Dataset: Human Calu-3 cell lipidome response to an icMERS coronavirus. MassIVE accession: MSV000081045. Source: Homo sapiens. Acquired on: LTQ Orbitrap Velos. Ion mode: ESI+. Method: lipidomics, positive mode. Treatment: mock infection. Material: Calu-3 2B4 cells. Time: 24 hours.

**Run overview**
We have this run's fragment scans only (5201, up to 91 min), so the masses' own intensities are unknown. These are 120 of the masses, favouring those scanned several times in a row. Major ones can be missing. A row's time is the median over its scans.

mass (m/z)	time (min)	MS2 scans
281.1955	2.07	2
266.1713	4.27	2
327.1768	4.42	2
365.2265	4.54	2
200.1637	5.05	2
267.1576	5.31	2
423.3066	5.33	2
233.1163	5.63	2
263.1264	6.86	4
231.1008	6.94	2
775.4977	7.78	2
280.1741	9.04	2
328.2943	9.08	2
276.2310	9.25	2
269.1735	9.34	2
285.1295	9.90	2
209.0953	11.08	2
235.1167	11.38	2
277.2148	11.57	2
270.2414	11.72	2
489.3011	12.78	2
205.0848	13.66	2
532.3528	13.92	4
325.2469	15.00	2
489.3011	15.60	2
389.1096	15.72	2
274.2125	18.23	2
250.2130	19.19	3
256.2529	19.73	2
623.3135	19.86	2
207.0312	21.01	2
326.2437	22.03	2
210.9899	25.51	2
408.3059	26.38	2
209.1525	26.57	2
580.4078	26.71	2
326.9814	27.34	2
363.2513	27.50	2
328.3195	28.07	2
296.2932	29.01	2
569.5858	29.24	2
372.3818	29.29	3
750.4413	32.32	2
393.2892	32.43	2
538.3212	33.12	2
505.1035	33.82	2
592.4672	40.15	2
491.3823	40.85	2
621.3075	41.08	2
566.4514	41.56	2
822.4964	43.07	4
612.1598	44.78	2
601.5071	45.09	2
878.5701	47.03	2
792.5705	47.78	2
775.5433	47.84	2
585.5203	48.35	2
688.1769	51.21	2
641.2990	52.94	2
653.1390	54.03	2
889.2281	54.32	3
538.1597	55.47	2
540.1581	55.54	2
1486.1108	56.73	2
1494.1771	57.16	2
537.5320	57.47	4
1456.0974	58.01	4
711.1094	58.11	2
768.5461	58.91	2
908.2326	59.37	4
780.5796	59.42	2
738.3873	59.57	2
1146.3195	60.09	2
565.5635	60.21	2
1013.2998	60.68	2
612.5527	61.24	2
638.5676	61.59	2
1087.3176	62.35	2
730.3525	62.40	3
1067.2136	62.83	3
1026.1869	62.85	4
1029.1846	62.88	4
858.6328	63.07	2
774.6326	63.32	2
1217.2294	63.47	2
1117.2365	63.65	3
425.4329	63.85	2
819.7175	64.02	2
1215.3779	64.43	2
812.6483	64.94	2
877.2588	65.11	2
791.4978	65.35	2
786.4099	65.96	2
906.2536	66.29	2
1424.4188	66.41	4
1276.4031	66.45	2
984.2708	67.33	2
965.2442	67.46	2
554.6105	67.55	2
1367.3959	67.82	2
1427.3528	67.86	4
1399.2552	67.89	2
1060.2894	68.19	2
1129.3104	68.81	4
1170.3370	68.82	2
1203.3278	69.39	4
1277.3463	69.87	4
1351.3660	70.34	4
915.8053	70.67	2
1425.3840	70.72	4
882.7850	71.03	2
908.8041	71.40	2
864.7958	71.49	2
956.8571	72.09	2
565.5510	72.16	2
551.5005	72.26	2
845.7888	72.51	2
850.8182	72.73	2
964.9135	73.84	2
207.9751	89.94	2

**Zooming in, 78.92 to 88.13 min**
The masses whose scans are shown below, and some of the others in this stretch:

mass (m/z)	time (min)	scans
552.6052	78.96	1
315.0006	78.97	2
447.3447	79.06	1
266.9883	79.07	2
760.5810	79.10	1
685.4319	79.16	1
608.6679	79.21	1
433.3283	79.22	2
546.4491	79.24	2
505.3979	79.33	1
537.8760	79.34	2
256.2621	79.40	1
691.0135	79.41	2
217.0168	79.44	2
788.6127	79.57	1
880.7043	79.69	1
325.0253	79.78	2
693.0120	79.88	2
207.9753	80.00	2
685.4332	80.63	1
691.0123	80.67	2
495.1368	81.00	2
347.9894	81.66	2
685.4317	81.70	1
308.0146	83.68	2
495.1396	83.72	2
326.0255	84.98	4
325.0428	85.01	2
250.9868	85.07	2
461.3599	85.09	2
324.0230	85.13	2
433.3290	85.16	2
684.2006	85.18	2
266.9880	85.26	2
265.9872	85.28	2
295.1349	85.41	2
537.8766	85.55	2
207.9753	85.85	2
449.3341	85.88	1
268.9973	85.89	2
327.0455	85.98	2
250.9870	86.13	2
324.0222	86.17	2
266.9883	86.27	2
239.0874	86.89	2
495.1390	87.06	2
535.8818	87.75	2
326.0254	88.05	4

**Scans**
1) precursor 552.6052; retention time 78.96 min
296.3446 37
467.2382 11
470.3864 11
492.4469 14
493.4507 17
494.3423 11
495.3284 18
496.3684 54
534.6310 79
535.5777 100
Ion formula probably C37H78NO+.

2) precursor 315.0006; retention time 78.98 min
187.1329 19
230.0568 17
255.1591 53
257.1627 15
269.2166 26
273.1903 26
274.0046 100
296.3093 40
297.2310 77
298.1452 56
Reads as inorganic or metal-containing ion. A better scan would help confirm this.

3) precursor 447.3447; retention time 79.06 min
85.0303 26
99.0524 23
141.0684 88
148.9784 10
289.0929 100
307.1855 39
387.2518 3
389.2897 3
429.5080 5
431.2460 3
Ion formula probably C28H47O4+. A better scan would help confirm this. Some main peaks are unassigned, so the spectrum may be mixed.

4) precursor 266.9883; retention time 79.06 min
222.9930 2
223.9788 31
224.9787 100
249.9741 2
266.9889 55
Reads as inorganic or metal-containing ion.

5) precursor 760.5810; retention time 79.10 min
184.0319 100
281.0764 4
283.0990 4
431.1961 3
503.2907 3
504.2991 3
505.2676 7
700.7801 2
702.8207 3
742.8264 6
Ion formula C42H83NO8P+; adduct and structure open. A better scan would help confirm this.

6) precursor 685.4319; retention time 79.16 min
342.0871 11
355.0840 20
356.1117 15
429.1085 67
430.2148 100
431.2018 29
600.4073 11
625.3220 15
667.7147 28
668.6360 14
Ion formula C42H63NaO4P+; adduct and structure open. Another ion of the same compound would help confirm this.

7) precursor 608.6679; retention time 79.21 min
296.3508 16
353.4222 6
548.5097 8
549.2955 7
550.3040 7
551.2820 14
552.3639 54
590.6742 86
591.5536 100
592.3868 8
Reads as inorganic or metal-containing ion.

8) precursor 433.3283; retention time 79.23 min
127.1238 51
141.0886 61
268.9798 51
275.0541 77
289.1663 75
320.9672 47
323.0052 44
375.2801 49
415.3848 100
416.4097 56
Ion formula probably C27H45O4+. A better scan would help confirm this. Some main peaks are unassigned, so the spectrum may be mixed.

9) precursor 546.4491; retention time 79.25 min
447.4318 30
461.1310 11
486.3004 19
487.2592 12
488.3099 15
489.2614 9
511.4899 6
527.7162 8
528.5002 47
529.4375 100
Ion formula probably C34H60NO4+. A better scan would help confirm this. Some main peaks are unassigned, so the spectrum may be mixed.

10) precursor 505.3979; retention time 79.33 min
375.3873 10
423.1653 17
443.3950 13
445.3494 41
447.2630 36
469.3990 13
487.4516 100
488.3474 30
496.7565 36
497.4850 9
Ion formula probably C30H53N2O4+. A better scan would help confirm this. Some main peaks are unassigned, so the spectrum may be mixed.

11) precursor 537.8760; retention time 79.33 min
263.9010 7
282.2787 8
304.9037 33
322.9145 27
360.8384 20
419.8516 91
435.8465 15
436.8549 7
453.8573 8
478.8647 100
Reads as inorganic or metal-containing ion.

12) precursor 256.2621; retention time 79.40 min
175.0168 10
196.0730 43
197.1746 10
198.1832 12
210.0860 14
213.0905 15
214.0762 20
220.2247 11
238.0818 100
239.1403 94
Ion formula probably C16H34NO+. Some main peaks are unassigned, so the spectrum may be mixed.

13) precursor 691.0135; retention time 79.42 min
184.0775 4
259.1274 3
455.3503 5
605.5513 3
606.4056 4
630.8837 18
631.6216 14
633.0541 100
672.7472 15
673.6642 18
Reads as inorganic or metal-containing ion. A better scan would help confirm this.

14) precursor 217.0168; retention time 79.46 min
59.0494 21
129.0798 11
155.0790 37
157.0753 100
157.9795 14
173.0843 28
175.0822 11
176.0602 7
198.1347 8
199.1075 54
Small ions: 59.0494 C3H7O+.

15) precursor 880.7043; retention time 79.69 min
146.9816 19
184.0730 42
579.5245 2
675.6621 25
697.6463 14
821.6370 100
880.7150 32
Likely the lipid PC O-42:1 (C50H100NO7P, [M+Na]+).
Assigned peaks: 146.9816 = C2H5NaO4P+; 821.6370 = C47H91NaO7P+ loss of C3H9N; 880.7150 = precursor

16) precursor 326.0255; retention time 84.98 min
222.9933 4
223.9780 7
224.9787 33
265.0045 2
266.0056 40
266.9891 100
Candidate ion formulas, none certain: C14H7F3NO5+, score 0.31. Losses from the precursor: C2H4O2 to 266.0056.

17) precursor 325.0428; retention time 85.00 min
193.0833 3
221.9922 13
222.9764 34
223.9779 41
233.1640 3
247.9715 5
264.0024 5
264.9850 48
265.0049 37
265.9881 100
Reads as calcium adduct ion (CaC16H15NO2S+).

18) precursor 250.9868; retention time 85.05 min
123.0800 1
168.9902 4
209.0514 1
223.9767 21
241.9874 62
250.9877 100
Reads as inorganic or metal-containing ion.

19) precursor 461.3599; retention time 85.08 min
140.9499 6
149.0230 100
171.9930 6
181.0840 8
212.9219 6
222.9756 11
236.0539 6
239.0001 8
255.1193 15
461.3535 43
C29H49O4+; most likely C29H48O4 as [M+H]+. No structure assigned. A better scan would help confirm this.
Candidates for C29H48O4 [M+H]+, with the chance of each: 1-O-decyl 2-O-undecyl benzene-1,2-dicarboxylate, CCCCCCCCCCCOC(=O)c1ccccc1C(=O)OCCCCCCCCCC 0.12; 2-henicosoxycarbonylbenzoic acid, CCCCCCCCCCCCCCCCCCCCCOC(=O)c1ccccc1C(=O)O 0.04; 1-O-octyl 2-O-tridecyl benzene-1,2-dicarboxylate, CCCCCCCCCCCCCOC(=O)c1ccccc1C(=O)OCCCCCCCC 0.03; not listed 0.81
Assigned peaks: 149.0230 = C8H5O3+

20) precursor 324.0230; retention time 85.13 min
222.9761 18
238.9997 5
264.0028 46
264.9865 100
Candidate ion formulas, none certain: C11H12NNaO7P+, score 0.16. Losses from the precursor: C2H4O2 to 264.0028.

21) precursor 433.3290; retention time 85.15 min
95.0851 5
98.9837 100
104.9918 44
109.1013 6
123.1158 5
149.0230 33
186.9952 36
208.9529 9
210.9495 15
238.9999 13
Ion formula probably C27H45O4+. A better scan would help confirm this. Some main peaks are unassigned, so the spectrum may be mixed.

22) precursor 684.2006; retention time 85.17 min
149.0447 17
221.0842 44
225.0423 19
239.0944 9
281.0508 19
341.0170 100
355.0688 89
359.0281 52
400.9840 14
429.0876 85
No annotation.

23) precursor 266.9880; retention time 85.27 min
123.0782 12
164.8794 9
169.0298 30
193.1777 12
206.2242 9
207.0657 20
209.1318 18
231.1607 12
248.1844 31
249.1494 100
Reads as inorganic or metal-containing ion. A better scan would help confirm this.

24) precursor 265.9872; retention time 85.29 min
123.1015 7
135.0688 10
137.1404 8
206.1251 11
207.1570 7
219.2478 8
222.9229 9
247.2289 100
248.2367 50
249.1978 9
Reads as inorganic or metal-containing ion. A better scan would help confirm this.

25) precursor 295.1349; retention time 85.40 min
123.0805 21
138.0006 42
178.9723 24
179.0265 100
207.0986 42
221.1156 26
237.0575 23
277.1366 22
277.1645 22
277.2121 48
Small ions: 123.0805 C8H11O+.

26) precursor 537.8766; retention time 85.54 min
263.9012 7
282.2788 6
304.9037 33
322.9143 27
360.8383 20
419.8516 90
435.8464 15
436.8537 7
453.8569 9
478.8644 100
Reads as inorganic or metal-containing ion.

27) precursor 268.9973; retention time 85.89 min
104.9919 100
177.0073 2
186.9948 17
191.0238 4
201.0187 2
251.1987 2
Reads as salt cluster ion (C6H9O6Na4+).

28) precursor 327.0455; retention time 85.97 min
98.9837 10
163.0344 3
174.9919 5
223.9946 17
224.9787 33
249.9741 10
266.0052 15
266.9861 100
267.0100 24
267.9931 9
Ion formula probably C13H15N2O4S2+. A better scan would help confirm this.

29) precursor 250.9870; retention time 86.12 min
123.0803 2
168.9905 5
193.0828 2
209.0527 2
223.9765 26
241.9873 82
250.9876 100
Reads as inorganic or metal-containing ion.

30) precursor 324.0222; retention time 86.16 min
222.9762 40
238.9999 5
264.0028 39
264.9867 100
Candidate ion formulas, none certain: C8H16KNO8P+, score 0.48. Losses from the precursor: C2H4O2 to 264.0028.

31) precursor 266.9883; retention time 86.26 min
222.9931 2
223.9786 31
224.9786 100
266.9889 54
Reads as inorganic or metal-containing ion.

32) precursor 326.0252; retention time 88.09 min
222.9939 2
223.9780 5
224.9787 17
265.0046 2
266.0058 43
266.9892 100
Candidate ion formulas, none certain: C14H7F3NO5+, score 0.32. Losses from the precursor: C2H4O2 to 266.0058.

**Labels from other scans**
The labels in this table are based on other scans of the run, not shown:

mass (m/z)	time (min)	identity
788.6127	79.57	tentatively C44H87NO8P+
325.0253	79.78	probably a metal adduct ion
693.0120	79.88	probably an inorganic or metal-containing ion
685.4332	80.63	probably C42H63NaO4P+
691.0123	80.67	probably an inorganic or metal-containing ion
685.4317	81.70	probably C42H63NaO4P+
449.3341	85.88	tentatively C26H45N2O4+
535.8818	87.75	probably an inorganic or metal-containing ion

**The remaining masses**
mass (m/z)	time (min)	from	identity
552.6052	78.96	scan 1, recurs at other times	tentatively C37H78NO+ (perhaps background, or a peak's tail)
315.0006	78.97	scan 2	probably an inorganic or metal-containing ion
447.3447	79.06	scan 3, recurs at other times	tentatively C28H47O4+ (the spectrum may be mixed) (perhaps background, or a peak's tail)
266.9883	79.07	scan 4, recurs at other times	probably an inorganic or metal-containing ion (perhaps background, or a peak's tail)
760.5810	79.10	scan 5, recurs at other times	probably C42H83NO8P+ (perhaps background, or a peak's tail)
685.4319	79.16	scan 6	probably C42H63NaO4P+
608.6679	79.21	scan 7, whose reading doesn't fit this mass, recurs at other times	unknown (perhaps background, or a peak's tail)
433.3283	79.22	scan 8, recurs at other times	tentatively C27H45O4+ (the spectrum may be mixed) (perhaps background, or a peak's tail)
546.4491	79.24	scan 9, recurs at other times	tentatively C34H60NO4+ (the spectrum may be mixed) (perhaps background, or a peak's tail)
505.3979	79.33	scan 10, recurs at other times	tentatively C30H53N2O4+ (the spectrum may be mixed) (perhaps background, or a peak's tail)
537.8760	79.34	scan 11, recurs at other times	probably an inorganic or metal-containing ion (perhaps background, or a peak's tail)
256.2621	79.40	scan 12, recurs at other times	tentatively C16H34NO+ (the spectrum may be mixed) (perhaps background, or a peak's tail)
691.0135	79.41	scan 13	probably an inorganic or metal-containing ion
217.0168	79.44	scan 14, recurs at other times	unknown (perhaps background, or a peak's tail)
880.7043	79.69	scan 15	likely PC O-42:1, C50H100NO7P [M+Na]+
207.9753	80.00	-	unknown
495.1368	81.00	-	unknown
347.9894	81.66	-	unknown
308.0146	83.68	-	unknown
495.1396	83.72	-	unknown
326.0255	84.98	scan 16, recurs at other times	unknown (perhaps background, or a peak's tail)
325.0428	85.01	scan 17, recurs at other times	probably a calcium adduct ion (perhaps background, or a peak's tail)
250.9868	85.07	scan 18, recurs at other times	probably an inorganic or metal-containing ion (perhaps background, or a peak's tail)
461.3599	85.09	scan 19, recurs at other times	probably C29H48O4 [M+H]+ (perhaps background, or a peak's tail)
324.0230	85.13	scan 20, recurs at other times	unknown (perhaps background, or a peak's tail)
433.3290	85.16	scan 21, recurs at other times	tentatively C27H45O4+ (the spectrum may be mixed) (perhaps background, or a peak's tail)
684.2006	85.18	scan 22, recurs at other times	unknown (perhaps background, or a peak's tail)
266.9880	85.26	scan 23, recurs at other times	probably an inorganic or metal-containing ion (perhaps background, or a peak's tail)
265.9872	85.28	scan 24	probably an inorganic or metal-containing ion
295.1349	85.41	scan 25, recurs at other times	unknown (perhaps background, or a peak's tail)
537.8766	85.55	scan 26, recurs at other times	probably an inorganic or metal-containing ion (perhaps background, or a peak's tail)
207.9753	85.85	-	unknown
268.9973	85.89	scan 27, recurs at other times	probably a salt cluster ion (perhaps background, or a peak's tail)
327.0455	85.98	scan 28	tentatively C13H15N2O4S2+
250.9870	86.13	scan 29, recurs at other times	probably an inorganic or metal-containing ion (perhaps background, or a peak's tail)
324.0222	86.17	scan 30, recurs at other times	unknown (perhaps background, or a peak's tail)
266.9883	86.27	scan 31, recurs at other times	probably an inorganic or metal-containing ion (perhaps background, or a peak's tail)
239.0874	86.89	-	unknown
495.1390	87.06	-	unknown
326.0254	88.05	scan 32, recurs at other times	unknown (perhaps background, or a peak's tail)